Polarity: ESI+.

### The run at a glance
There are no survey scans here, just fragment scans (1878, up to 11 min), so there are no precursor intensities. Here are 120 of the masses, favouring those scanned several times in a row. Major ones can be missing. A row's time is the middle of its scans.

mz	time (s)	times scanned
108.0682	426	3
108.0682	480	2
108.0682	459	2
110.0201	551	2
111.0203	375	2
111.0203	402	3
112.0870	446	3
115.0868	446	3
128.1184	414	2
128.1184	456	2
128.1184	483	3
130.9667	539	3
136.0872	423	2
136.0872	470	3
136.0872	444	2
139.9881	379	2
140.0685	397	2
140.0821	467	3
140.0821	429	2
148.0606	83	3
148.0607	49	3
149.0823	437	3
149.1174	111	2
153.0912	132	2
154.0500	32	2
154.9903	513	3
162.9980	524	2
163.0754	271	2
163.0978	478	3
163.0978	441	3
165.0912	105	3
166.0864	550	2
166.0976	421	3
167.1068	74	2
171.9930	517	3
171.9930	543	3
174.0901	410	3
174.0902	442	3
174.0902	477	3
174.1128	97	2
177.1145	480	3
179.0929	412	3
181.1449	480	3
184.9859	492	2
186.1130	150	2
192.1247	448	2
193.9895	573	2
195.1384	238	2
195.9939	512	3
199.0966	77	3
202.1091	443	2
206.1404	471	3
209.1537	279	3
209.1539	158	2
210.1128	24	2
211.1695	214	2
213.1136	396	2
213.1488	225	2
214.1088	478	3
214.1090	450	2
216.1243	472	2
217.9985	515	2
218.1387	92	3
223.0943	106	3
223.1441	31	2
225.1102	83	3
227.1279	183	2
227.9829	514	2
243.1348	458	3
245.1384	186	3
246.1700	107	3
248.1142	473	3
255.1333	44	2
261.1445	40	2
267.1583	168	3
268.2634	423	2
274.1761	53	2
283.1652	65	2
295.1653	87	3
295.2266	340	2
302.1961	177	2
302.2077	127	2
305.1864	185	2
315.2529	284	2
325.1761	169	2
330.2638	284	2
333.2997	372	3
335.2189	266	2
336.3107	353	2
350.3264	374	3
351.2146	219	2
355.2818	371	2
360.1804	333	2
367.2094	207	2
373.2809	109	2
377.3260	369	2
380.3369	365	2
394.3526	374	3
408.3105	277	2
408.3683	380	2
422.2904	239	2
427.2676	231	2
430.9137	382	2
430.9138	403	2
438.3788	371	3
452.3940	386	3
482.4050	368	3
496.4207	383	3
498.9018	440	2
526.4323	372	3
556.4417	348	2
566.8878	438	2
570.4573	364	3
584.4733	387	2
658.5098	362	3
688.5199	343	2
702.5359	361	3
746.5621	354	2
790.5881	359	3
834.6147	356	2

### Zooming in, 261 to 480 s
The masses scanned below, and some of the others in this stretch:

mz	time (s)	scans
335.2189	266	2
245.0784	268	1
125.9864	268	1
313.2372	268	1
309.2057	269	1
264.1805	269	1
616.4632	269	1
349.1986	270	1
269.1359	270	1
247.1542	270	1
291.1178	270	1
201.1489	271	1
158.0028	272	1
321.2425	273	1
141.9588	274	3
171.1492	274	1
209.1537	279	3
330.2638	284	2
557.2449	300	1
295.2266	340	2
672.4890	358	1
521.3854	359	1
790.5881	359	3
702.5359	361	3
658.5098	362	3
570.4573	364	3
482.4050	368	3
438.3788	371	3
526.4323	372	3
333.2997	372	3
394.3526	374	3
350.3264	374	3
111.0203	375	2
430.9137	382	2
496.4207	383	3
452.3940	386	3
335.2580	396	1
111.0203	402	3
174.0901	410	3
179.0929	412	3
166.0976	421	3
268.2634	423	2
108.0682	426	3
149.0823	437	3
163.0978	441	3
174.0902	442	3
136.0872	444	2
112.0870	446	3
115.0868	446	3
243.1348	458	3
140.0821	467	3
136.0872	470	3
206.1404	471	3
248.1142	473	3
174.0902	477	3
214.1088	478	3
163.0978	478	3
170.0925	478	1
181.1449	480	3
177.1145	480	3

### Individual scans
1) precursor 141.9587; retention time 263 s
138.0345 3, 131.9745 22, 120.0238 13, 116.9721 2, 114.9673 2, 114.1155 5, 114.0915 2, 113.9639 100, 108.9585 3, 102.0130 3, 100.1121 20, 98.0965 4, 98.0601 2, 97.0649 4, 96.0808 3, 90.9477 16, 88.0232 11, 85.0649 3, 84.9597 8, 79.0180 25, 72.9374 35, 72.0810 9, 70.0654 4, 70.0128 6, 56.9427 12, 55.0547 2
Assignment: Reads as inorganic or metal-containing ion. Confidence 0.80.

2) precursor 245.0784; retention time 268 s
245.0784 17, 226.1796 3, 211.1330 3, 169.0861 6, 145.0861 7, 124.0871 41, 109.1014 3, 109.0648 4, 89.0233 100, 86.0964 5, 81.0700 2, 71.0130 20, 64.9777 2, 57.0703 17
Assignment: Likely Diethyl phthalate, CCOC(=O)c1ccccc1C(=O)OCC (C12H14O4, [M+Na]+). Confidence 0.88. Likely class: Benzene and substituted derivatives. Another ion of the same compound would help confirm this.
Peak formulas, by exact mass:
m/z 245.0784 C12H14NaO4+ precursor
m/z 169.0861 C9H13O3+ (loss of C3HNaO)
m/z 109.0648 C7H9O+ (loss of C5H5NaO3)
m/z 89.0233 C3H5O3+ (loss of C9H9NaO)
m/z 71.0130 C3H3O2+ (loss of C9H11NaO2)
m/z 57.0703 C4H9+ (loss of C8H5NaO4)

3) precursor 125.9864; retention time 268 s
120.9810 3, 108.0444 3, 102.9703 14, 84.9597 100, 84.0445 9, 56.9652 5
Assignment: Probably not a sample metabolite as such: calcium adduct ion, CaC3H4NO2+. Confidence 0.65.

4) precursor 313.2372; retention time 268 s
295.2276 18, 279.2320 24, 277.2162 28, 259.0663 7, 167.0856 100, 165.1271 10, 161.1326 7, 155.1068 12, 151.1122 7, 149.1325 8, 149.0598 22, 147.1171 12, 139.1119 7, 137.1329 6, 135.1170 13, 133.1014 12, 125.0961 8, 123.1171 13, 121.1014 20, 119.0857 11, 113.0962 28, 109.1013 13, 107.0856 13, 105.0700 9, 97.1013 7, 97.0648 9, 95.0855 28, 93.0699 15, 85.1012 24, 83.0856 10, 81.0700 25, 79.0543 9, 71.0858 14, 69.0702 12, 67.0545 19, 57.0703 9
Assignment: Composition C18H33O4+; not identified further. Confidence 1.00.
Peak formulas, by exact mass:
m/z 295.2276 C18H31O3+ (loss of H2O)
m/z 277.2162 C18H29O2+ (loss of 2 H2O)
m/z 165.1271 C11H17O+ (loss of C7H16O3)
m/z 161.1326 C12H17+
m/z 155.1068 C9H15O2+ (loss of C9H18O2)
m/z 151.1122 C10H15O+ (loss of C8H18O3)
m/z 149.1325 C11H17+ (loss of C7H16O4)
m/z 149.0598 C9H9O2+
m/z 147.1171 C11H15+
m/z 139.1119 C9H15O+ (loss of C9H18O3)
m/z 137.1329 C10H17+ (loss of C8H16O4)
m/z 135.1170 C10H15+ (loss of C8H18O4)
m/z 133.1014 C10H13+
m/z 125.0961 C8H13O+ (loss of C10H20O3)
m/z 123.1171 C9H15+ (loss of C9H18O4)
m/z 121.1014 C9H13+ (loss of C9H20O4)
m/z 119.0857 C9H11+
m/z 113.0962 C7H13O+
m/z 109.1013 C8H13+
m/z 107.0856 C8H11+
m/z 105.0700 C8H9+
m/z 97.1013 C7H13+
m/z 97.0648 C6H9O+
m/z 95.0855 C7H11+
m/z 93.0699 C7H9+
m/z 85.1012 C6H13+
m/z 83.0856 C6H11+
m/z 81.0700 C6H9+
m/z 79.0543 C6H7+
m/z 71.0858 C5H11+
m/z 69.0702 C5H9+
m/z 67.0545 C5H7+
m/z 57.0703 C4H9+

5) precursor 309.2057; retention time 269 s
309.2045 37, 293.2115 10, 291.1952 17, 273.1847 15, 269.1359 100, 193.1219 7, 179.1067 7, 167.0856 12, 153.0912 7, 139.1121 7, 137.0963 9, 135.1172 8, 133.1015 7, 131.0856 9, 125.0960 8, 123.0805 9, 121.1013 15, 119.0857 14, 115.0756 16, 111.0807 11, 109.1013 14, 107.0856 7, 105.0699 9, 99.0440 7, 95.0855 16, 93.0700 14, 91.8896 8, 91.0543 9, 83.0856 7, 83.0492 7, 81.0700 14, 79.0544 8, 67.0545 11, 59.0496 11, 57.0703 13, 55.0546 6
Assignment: Composition C18H29O4+; not identified further. A better scan would help confirm this. Confidence 0.97.
Peak formulas, by exact mass:
m/z 309.2045 C18H29O4+ precursor
m/z 291.1952 C18H27O3+ (loss of H2O)
m/z 273.1847 C18H25O2+ (loss of 2 H2O)
m/z 193.1219 C12H17O2+ (loss of C6H12O2)
m/z 179.1067 C11H15O2+ (loss of C7H14O2)
m/z 167.0856 C13H11+
m/z 153.0912 C9H13O2+ (loss of C9H16O2)
m/z 139.1121 C9H15O+ (loss of C9H14O3)
m/z 137.0963 C9H13O+ (loss of C9H16O3)
m/z 135.1172 C10H15+ (loss of C8H14O4)
m/z 133.1015 C10H13+ (loss of C8H16O4)
m/z 131.0856 C10H11+ (loss of C8H18O4)
m/z 125.0960 C8H13O+ (loss of C10H16O3)
m/z 123.0805 C8H11O+ (loss of C10H18O3)
m/z 121.1013 C9H13+ (loss of C9H16O4)
m/z 119.0857 C9H11+ (loss of C9H18O4)
m/z 115.0756 C6H11O2+ (loss of C12H18O2)
m/z 111.0807 C7H11O+ (loss of C11H18O3)
m/z 109.1013 C8H13+
m/z 107.0856 C8H11+
m/z 105.0699 C8H9+
m/z 99.0440 C5H7O2+
m/z 95.0855 C7H11+
m/z 93.0700 C7H9+
m/z 91.0543 C7H7+
m/z 83.0856 C6H11+
m/z 83.0492 C5H7O+
m/z 81.0700 C6H9+
m/z 79.0544 C6H7+
m/z 67.0545 C5H7+
m/z 59.0496 C3H7O+
m/z 57.0703 C4H9+
m/z 55.0546 C4H7+

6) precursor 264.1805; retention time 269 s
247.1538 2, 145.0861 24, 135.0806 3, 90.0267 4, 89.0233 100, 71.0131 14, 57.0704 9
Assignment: Likely dibutyl (s)-malate, CCCCOC(=O)CC(O)C(=O)OCCCC (C12H22O5, [M+NH4]+). Confidence 0.73.
Candidates for C12H22O5 [M+NH4]+, with the chance of each:
dibutyl (s)-malate, CCCCOC(=O)CC(O)C(=O)OCCCC (73%)
none of these (27%)
Peak formulas, by exact mass:
m/z 145.0861 C7H13O3+ (loss of C5H13NO2)
m/z 89.0233 C3H5O3+ (loss of C9H21NO2)
m/z 71.0131 C3H3O2+
m/z 57.0704 C4H9+ (*CCCC)

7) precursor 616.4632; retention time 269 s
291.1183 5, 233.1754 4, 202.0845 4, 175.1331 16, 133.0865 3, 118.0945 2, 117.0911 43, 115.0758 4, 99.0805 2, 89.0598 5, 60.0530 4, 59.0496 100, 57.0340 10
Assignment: Likely PPG (10), CC(O)COC(C)COC(C)COC(C)COC(C)COC(C)COC(C)COC(C)COC(C)COC(C)CO (C30H62O11, [M+NH4]+). Confidence 0.80. Likely class: Organooxygen compounds.
Candidates for C30H62O11 [M+NH4]+, with the chance of each:
PPG (10), CC(O)COC(C)COC(C)COC(C)COC(C)COC(C)COC(C)COC(C)COC(C)COC(C)CO (80%)
CC(O)COC(C)COC(C)COC(C)COC(C)COCC(C)OCC(C)OCC(C)OCC(C)OCC(C)O (6%)
none of these (14%)
Peak formulas, by exact mass:
m/z 233.1754 C12H25O4+
m/z 175.1331 C9H19O3+
m/z 117.0911 C6H13O2+
m/z 89.0598 C4H9O2+ (*COC(C)CO)
m/z 59.0496 C3H7O+
m/z 57.0340 C3H5O+

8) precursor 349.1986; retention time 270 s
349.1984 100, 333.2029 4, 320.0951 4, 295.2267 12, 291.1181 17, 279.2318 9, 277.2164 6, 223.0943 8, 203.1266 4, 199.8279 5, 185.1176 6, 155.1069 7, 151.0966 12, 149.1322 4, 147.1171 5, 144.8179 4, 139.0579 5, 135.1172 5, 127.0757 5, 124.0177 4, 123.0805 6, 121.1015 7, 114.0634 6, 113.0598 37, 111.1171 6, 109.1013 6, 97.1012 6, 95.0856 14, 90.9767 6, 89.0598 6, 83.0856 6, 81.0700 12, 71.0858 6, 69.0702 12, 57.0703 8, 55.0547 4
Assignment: Ion C18H30NaO5+, likely [M+Na]+ of C18H30O5; structure open. Confidence 0.76.
Peak formulas, by exact mass:
m/z 349.1984 C18H30NaO5+ precursor
m/z 223.0943 C10H16NaO4+ (loss of C8H14O)
m/z 185.1176 C10H17O3+ (loss of C8H13NaO2)
m/z 155.1069 C9H15O2+ (loss of C9H15NaO3)
m/z 151.0966 C6H15O4+ (loss of C12H15NaO)
m/z 149.1322 C11H17+
m/z 147.1171 C11H15+
m/z 135.1172 C10H15+
m/z 127.0757 C7H11O2+
m/z 123.0805 C8H11O+
m/z 121.1015 C9H13+
m/z 113.0598 C6H9O2+
m/z 111.1171 C8H15+
m/z 109.1013 C8H13+
m/z 97.1012 C7H13+
m/z 95.0856 C7H11+
m/z 83.0856 C6H11+
m/z 81.0700 C6H9+
m/z 71.0858 C5H11+
m/z 69.0702 C5H9+
m/z 57.0703 C4H9+
m/z 55.0547 C4H7+

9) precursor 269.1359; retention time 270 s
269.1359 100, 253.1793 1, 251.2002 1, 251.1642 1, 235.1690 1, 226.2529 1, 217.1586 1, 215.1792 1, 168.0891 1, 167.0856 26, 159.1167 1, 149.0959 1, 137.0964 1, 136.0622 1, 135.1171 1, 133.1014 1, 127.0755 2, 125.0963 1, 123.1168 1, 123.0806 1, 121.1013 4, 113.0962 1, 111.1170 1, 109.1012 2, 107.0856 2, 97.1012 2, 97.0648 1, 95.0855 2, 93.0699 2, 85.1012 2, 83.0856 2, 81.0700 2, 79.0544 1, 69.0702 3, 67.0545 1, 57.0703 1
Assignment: Elutes with scan 6, and the two masses fit one molecule, C12H22O5, as [M+NH4]+ there and [M+Na]+ here. That would make the ion C12H22NaO5+.

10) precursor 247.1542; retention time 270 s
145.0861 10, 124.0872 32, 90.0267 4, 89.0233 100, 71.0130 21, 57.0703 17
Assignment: Comes out with scan 6, and the two masses fit one molecule, C12H22O5, as [M+NH4]+ there and [M+H]+ here. Tentatively dibutyl (s)-malate, CCCCOC(=O)CC(O)C(=O)OCCCC (C12H22O5, [M+H]+). Confidence 0.67. Likely class: Hydroxy acids and derivatives.
Candidates for C12H22O5 [M+H]+, with the chance of each:
dibutyl (s)-malate, CCCCOC(=O)CC(O)C(=O)OCCCC (67%)
none of these (33%)
Peak formulas, by exact mass:
m/z 145.0861 C7H13O3+ (loss of C5H10O2)
m/z 89.0233 C3H5O3+ (loss of C9H18O2)
m/z 71.0130 C3H3O2+ (loss of C9H20O3)
m/z 57.0703 C4H9+ (loss of C8H14O5)

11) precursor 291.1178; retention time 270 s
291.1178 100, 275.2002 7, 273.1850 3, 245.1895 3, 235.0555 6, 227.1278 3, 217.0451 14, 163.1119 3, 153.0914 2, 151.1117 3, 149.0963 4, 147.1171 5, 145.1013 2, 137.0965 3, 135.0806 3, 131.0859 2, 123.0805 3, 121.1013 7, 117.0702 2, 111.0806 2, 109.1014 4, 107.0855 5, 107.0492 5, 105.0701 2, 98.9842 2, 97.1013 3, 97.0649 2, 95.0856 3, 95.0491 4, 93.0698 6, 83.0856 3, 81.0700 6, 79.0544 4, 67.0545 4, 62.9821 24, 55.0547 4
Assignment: Comes out with scan 6, and together they fit one molecule, C12H22O5, as [M+NH4]+ there and [M+2Na-H]+ here. Without that clue: Mass differences fit C4H8 to 235.0555. Low-mass fragments fit 163.1119 C11H15O+, 153.0914 C9H13O2+, 151.1117 C10H15O+, 149.0963 C10H13O+, 147.1171 C11H15+, 145.1013 C11H13+, 137.0965 C9H13O+, 135.0806 C9H11O+, 131.0859 C10H11+, 123.0805 C8H11O+, 121.1013 C9H13+, 117.0702 C9H9+, 111.0806 C7H11O+, 109.1014 C8H13+, 107.0855 C8H11+, 107.0492 C7H7O+, 105.0701 C8H9+, 97.1013 C7H13+, 97.0649 C6H9O+, 95.0856 C7H11+, 95.0491 C6H7O+, 93.0698 C7H9+, 83.0856 C6H11+, 81.0700 C6H9+, 79.0544 C6H7+, 67.0545 C5H7+, 55.0547 C4H7+.

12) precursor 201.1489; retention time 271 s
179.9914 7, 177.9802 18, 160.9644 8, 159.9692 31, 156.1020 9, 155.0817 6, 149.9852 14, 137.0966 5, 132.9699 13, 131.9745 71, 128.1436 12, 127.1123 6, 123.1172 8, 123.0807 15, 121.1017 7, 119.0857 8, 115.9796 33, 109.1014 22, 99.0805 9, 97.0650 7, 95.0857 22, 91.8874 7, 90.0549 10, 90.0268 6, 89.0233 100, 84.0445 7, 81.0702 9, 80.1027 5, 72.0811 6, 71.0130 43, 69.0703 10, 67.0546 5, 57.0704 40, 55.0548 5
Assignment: Ion C11H21O3+, likely [M+H]+ of C11H20O3; structure open. Confidence 0.73.
Candidates for C11H20O3 [M+H]+, with the chance of each:
octyl 3-oxopropanoate, CCCCCCCCOC(=O)CC=O (16%)
none of these (84%)
Peak formulas, by exact mass:
m/z 137.0966 C9H13O+
m/z 127.1123 C8H15O+ (loss of C3H6O2)
m/z 123.1172 C9H15+ (loss of C2H6O3)
m/z 123.0807 C8H11O+
m/z 121.1017 C9H13+
m/z 119.0857 C9H11+
m/z 109.1014 C8H13+ (loss of C3H8O3)
m/z 99.0805 C6H11O+ (loss of C5H10O2)
m/z 97.0650 C6H9O+ (loss of C5H12O2)
m/z 95.0857 C7H11+ (loss of C4H10O3)
m/z 89.0233 C3H5O3+ (loss of C8H16)
m/z 81.0702 C6H9+ (loss of C5H12O3)
m/z 71.0130 C3H3O2+ (loss of C8H18O)
m/z 69.0703 C5H9+ (loss of C6H12O3)
m/z 67.0546 C5H7+ (loss of C6H14O3)
m/z 57.0704 C4H9+ (loss of C7H12O3)
m/z 55.0548 C4H7+ (loss of C7H14O3)

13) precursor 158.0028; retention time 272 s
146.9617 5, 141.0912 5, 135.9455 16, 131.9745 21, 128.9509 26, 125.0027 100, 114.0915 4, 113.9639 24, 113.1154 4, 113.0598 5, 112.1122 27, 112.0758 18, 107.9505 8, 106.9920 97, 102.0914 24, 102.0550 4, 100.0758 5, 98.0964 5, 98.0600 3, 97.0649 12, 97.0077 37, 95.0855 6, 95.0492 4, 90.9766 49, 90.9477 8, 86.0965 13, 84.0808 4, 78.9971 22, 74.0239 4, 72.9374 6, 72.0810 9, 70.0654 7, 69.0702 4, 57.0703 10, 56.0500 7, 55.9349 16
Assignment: No confident match or formula.

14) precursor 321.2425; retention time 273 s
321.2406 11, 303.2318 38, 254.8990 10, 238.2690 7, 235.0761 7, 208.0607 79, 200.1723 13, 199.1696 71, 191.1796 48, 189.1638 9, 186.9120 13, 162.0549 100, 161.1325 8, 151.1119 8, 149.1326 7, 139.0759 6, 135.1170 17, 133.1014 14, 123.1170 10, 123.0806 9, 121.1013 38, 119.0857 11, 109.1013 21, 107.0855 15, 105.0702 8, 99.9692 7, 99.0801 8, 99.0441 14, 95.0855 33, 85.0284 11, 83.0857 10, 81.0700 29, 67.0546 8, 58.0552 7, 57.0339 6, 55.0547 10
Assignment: Ion C20H33O3+, likely [M+H]+ of C20H32O3; structure open. Confidence 0.83.
Peak formulas, by exact mass:
m/z 321.2406 C20H33O3+ precursor
m/z 303.2318 C20H31O2+ (loss of H2O)
m/z 199.1696 C12H23O2+ (loss of C8H10O)
m/z 191.1796 C14H23+ (loss of C6H10O3)
m/z 189.1638 C14H21+ (loss of C6H12O3)
m/z 161.1325 C12H17+ (loss of C8H16O3)
m/z 151.1119 C10H15O+ (loss of C10H18O2)
m/z 149.1326 C11H17+ (loss of C9H16O3)
m/z 139.0759 C8H11O2+ (loss of C12H22O)
m/z 135.1170 C10H15+ (loss of C10H18O3)
m/z 133.1014 C10H13+ (loss of C10H20O3)
m/z 123.1170 C9H15+ (loss of C11H18O3)
m/z 123.0806 C8H11O+ (loss of C12H22O2)
m/z 121.1013 C9H13+
m/z 119.0857 C9H11+
m/z 109.1013 C8H13+
m/z 107.0855 C8H11+
m/z 105.0702 C8H9+
m/z 99.0801 C6H11O+
m/z 99.0441 C5H7O2+
m/z 95.0855 C7H11+
m/z 85.0284 C4H5O2+
m/z 83.0857 C6H11+
m/z 81.0700 C6H9+
m/z 67.0546 C5H7+
m/z 57.0339 C3H5O+
m/z 55.0547 C4H7+

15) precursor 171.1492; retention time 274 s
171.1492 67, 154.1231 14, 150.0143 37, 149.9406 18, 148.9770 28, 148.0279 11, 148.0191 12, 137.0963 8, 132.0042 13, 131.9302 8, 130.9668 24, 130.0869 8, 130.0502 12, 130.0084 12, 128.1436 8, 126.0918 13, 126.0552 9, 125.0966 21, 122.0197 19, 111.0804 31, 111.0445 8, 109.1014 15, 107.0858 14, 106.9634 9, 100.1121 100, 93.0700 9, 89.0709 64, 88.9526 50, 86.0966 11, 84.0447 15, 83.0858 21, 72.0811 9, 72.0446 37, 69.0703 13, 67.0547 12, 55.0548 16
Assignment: Ion C9H19N2O+, likely [M+H]+ of C9H18N2O; structure open. Confidence 0.80.
Peak formulas, by exact mass:
m/z 171.1492 C9H19N2O+ precursor
m/z 154.1231 C9H16NO+ (loss of NH3)
m/z 128.1436 C8H18N+ (loss of HNCO)
m/z 126.0918 C7H12NO+ (loss of C2H7N)
m/z 125.0966 C8H13O+ (loss of CH6N2)
m/z 111.0804 C7H11O+ (loss of C2H8N2)
m/z 109.1014 C8H13+ (loss of CH6N2O)
m/z 107.0858 C8H11+
m/z 100.1121 C6H14N+ (loss of C3H5NO)
m/z 93.0700 C7H9+
m/z 89.0709 C3H9N2O+ (loss of C6H10)
m/z 86.0966 C5H12N+ (loss of C4H7NO)
m/z 84.0447 C4H6NO+ (loss of C5H13N)
m/z 83.0858 C6H11+ (loss of C3H8N2O)
m/z 72.0811 C4H10N+ (loss of C5H9NO)
m/z 72.0446 C3H6NO+ (loss of C6H13N)
m/z 69.0703 C5H9+ (loss of C4H10N2O)
m/z 67.0547 C5H7+ (loss of C4H12N2O)
m/z 55.0548 C4H7+ (loss of C5H12N2O)

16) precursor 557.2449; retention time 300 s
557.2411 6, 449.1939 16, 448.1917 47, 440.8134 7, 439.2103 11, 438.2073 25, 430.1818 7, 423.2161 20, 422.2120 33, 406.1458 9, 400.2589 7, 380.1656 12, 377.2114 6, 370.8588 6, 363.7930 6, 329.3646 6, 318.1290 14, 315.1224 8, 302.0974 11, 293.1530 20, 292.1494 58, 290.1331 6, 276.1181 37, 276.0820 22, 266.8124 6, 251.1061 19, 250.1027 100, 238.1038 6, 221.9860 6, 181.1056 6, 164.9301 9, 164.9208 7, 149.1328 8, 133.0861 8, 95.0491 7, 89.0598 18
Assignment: Ion C33H34FN2O5+, likely [M+H]+ of C33H33FN2O5; structure open. Confidence 0.95. Likely class: Pyrroles.
Candidates for C33H33FN2O5 [M+H]+, with the chance of each:
O-Hydroxyatorvastatin lactone, CC(C)c1c(C(=O)Nc2ccccc2O)c(-c2ccccc2)c(-c2ccc(F)cc2)n1CCC1CC(O)CC(=O)O1 (16%)
P-Hydroxyatorvastatin lactone, CC(C)c1c(C(=O)Nc2ccc(O)cc2)c(-c2ccccc2)c(-c2ccc(F)cc2)n1CCC1CC(O)CC(=O)O1 (9%)
none of these (75%)
Peak formulas, by exact mass:
m/z 557.2411 C33H34FN2O5+ precursor
m/z 423.2161 C26H31O5+ (loss of C7H3FN2)
m/z 315.1224 C18H19O5+
m/z 292.1494 C20H19FN+
m/z 290.1331 C20H17FN+
m/z 276.1181 C19H15FN+
m/z 250.1027 C17H13FN+
m/z 238.1038 C16H13FN+
m/z 95.0491 C6H7O+

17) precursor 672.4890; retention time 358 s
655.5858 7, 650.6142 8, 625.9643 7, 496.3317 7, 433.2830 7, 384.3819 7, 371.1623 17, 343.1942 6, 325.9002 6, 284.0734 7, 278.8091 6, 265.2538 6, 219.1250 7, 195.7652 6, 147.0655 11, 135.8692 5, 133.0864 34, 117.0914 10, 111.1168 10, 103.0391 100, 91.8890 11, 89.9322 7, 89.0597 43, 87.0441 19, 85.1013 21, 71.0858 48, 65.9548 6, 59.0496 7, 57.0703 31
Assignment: Ion C33H70NO12+, likely [M+NH4]+ of C33H66O12; structure open. Confidence 0.94. Likely class: Carboxylic acids and derivatives.
Candidates for C33H66O12 [M+NH4]+, with the chance of each:
CCCCCCCCCCCCCOCCOCCOCCOCCOCCOCCOCCOCCOCCOCC(=O)O (52%)
none of these (48%)
Peak formulas, by exact mass:
m/z 265.2538 C18H33O+
m/z 147.0655 C6H11O4+
m/z 133.0864 C6H13O3+
m/z 117.0914 C6H13O2+
m/z 111.1168 C8H15+
m/z 103.0391 C4H7O3+
m/z 89.0597 C4H9O2+
m/z 87.0441 C4H7O2+
m/z 85.1013 C6H13+
m/z 71.0858 C5H11+
m/z 59.0496 C3H7O+
m/z 57.0703 C4H9+

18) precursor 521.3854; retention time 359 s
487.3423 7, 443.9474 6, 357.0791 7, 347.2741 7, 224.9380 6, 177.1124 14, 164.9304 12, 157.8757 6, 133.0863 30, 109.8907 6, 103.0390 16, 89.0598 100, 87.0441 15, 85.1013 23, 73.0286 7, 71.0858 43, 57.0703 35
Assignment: Low-mass fragments fit 133.0863 C6H13O3+, 103.0390 C4H7O3+, 89.0598 C4H9O2+, 87.0441 C4H7O2+, 85.1013 C6H13+, 73.0286 C3H5O2+, 71.0858 C5H11+, 57.0703 C4H9+.

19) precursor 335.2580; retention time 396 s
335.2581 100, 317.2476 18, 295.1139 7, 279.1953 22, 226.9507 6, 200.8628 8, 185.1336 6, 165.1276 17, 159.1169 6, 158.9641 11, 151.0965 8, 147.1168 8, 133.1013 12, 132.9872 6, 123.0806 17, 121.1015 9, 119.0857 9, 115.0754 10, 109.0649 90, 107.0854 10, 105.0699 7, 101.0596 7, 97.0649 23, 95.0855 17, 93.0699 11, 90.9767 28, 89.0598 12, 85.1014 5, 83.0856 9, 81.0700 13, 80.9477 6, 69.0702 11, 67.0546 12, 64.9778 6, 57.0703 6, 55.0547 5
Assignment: Composition C21H35O3+; not identified further. Confidence 0.98.
Peak formulas, by exact mass:
m/z 335.2581 C21H35O3+ precursor
m/z 317.2476 C21H33O2+ (loss of H2O)
m/z 279.1953 C17H27O3+ (loss of C4H8)
m/z 165.1276 C11H17O+ (loss of C10H18O2)
m/z 159.1169 C12H15+ (loss of C9H20O3)
m/z 147.1168 C11H15+ (loss of C10H20O3)
m/z 133.1013 C10H13+
m/z 123.0806 C8H11O+
m/z 121.1015 C9H13+
m/z 119.0857 C9H11+
m/z 115.0754 C6H11O2+
m/z 109.0649 C7H9O+
m/z 107.0854 C8H11+
m/z 105.0699 C8H9+
m/z 101.0596 C5H9O2+
m/z 97.0649 C6H9O+
m/z 95.0855 C7H11+
m/z 93.0699 C7H9+
m/z 85.1014 C6H13+
m/z 83.0856 C6H11+
m/z 81.0700 C6H9+
m/z 69.0702 C5H9+
m/z 67.0546 C5H7+
m/z 57.0703 C4H9+
m/z 55.0547 C4H7+

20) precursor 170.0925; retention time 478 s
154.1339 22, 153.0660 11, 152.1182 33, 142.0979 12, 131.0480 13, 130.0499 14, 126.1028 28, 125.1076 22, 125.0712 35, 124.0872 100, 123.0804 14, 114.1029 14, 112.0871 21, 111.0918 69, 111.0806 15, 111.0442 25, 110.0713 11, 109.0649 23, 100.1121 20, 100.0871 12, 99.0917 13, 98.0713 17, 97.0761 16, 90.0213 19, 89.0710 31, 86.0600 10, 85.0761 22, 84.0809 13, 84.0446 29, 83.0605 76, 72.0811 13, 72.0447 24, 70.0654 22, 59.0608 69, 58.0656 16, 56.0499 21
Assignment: Ion C7H12N3O2+, likely [M+H]+ of C7H11N3O2; structure open. Confidence 0.79.
Candidates, with the chance of each:
1-Methyl-L-histidine, Cn1cnc(CC(N)C(=O)O)c1 as [M+H]+ (6%)
3-methylhistidine, C[n+]1c[nH]cc1CC(N)C(=O)O as [M+H]+ (6%)
2-(1H-imidazol-5-ylmethylamino)propanoic acid, CC(NCc1cnc[nH]1)C(=O)O as [M+H]+ (4%)
none of these (84%)
Peak formulas, by exact mass:
m/z 153.0660 C7H9N2O2+ (loss of NH3)
m/z 142.0979 C6H12N3O+ (loss of CO)
m/z 126.1028 C6H12N3+ (loss of CO2)
m/z 125.0712 C6H9N2O+ (loss of CH3NO)
m/z 124.0872 C6H10N3+ (loss of CH2O2)
m/z 114.1029 C5H12N3+ (loss of C2O2)
m/z 112.0871 C5H10N3+ (loss of C2H2O2)
m/z 111.0918 C6H11N2+ (loss of CHNO2)
m/z 111.0442 C6H7O2+ (loss of CH5N3)
m/z 110.0713 C5H8N3+ (loss of C2H4O2)
m/z 100.0871 C4H10N3+ (loss of C3H2O2)
m/z 99.0917 C5H11N2+ (loss of C2HNO2)
m/z 98.0713 C4H8N3+ (loss of C3H4O2)
m/z 97.0761 C5H9N2+ (loss of C2H3NO2)
m/z 89.0710 C3H9N2O+ (loss of C4H3NO)
m/z 86.0600 C4H8NO+ (loss of C3H4N2O)
m/z 85.0761 C4H9N2+ (loss of C3H3NO2)
m/z 84.0809 C5H10N+ (loss of C2H2N2O2)
m/z 84.0446 C4H6NO+ (loss of C3H6N2O)
m/z 83.0605 C4H7N2+ (loss of C3H5NO2)
m/z 72.0811 C4H10N+ (loss of C3H2N2O2)
m/z 72.0447 C3H6NO+ (loss of C4H6N2O)
m/z 70.0654 C4H8N+ (loss of C3H4N2O2)
m/z 59.0608 C2H7N2+ (loss of C5H5NO2)
m/z 58.0656 C3H8N+ (loss of C4H4N2O2)
m/z 56.0499 C3H6N+ (loss of C4H6N2O2)

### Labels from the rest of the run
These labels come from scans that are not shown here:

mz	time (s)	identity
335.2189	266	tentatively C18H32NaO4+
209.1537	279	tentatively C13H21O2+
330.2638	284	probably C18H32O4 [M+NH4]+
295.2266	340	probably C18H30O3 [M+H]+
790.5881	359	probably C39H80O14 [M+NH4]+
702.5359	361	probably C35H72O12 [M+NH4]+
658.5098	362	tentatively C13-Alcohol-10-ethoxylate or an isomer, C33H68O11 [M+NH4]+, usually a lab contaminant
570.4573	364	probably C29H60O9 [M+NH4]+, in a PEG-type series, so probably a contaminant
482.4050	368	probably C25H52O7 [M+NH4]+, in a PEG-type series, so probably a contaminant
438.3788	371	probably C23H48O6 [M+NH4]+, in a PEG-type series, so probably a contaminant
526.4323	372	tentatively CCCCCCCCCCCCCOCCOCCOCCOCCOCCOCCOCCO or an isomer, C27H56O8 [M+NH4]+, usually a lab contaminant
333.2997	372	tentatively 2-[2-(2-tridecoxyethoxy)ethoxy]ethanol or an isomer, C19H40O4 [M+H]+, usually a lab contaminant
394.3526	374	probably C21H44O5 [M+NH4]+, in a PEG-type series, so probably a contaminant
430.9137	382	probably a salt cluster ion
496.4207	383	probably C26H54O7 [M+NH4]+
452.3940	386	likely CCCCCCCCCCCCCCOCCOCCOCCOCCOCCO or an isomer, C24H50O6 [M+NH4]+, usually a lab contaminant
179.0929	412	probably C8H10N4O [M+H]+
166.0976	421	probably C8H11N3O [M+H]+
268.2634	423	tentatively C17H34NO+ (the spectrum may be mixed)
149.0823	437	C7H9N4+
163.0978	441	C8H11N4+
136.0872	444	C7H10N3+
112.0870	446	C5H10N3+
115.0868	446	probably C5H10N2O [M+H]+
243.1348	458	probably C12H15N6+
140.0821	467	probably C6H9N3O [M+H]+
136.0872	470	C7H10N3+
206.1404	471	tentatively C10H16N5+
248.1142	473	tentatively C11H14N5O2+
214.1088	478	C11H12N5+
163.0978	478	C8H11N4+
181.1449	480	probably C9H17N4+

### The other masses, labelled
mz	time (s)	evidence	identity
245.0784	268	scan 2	likely Diethyl phthalate, C12H14O4 [M+Na]+, usually a lab contaminant
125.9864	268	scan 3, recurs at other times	probably a calcium adduct ion (perhaps background, or a peak's tail)
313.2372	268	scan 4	C18H33O4+
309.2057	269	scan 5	probably C18H29O4+
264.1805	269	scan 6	likely dibutyl (s)-malate, C12H22O5 [M+NH4]+, usually a lab contaminant
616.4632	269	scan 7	likely PPG (10), C30H62O11 [M+NH4]+, usually a lab contaminant
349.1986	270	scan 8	probably C18H30O5 [M+Na]+
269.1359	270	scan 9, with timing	probably [M+Na]+ of the molecule that gives 264.1805 (likely dibutyl (s)-malate), usually a lab contaminant
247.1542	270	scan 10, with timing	probably [M+H]+ of the molecule that gives 264.1805 (likely dibutyl (s)-malate), usually a lab contaminant
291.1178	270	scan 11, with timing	probably [M+2Na-H]+ of the molecule that gives 264.1805 (likely dibutyl (s)-malate), usually a lab contaminant
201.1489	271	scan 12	probably C11H20O3 [M+H]+
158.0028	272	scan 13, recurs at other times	unknown (perhaps background, or a peak's tail)
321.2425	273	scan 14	probably C20H32O3 [M+H]+
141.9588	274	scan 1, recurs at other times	probably an inorganic or metal-containing ion (perhaps background, or a peak's tail)
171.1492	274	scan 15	probably C9H18N2O [M+H]+
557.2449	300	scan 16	probably C33H33FN2O5 [M+H]+
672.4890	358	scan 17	probably C33H66O12 [M+NH4]+
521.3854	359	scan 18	unknown
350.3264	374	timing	probably [M+NH4]+ of the molecule that gives 333.2997 (tentatively 2-[2-(2-tridecoxyethoxy)ethoxy]ethanol or an isomer), usually a lab contaminant
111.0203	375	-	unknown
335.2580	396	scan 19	C21H35O3+
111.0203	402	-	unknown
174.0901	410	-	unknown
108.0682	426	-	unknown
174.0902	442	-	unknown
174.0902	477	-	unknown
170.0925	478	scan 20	probably C7H11N3O2 [M+H]+
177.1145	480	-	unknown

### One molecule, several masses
- At 269 s, 4 masses probably come from one molecule, likely dibutyl (s)-malate (C12H22O5), usually a lab contaminant: 264.1805 [M+NH4]+, 247.1542 [M+H]+, 269.1359 [M+Na]+ and 291.1178 [M+2Na-H]+.
- At 372 s, 2 masses probably come from one molecule, tentatively 2-[2-(2-tridecoxyethoxy)ethoxy]ethanol or an isomer (C19H40O4), usually a lab contaminant: 333.2997 [M+H]+ and 350.3264 [M+NH4]+.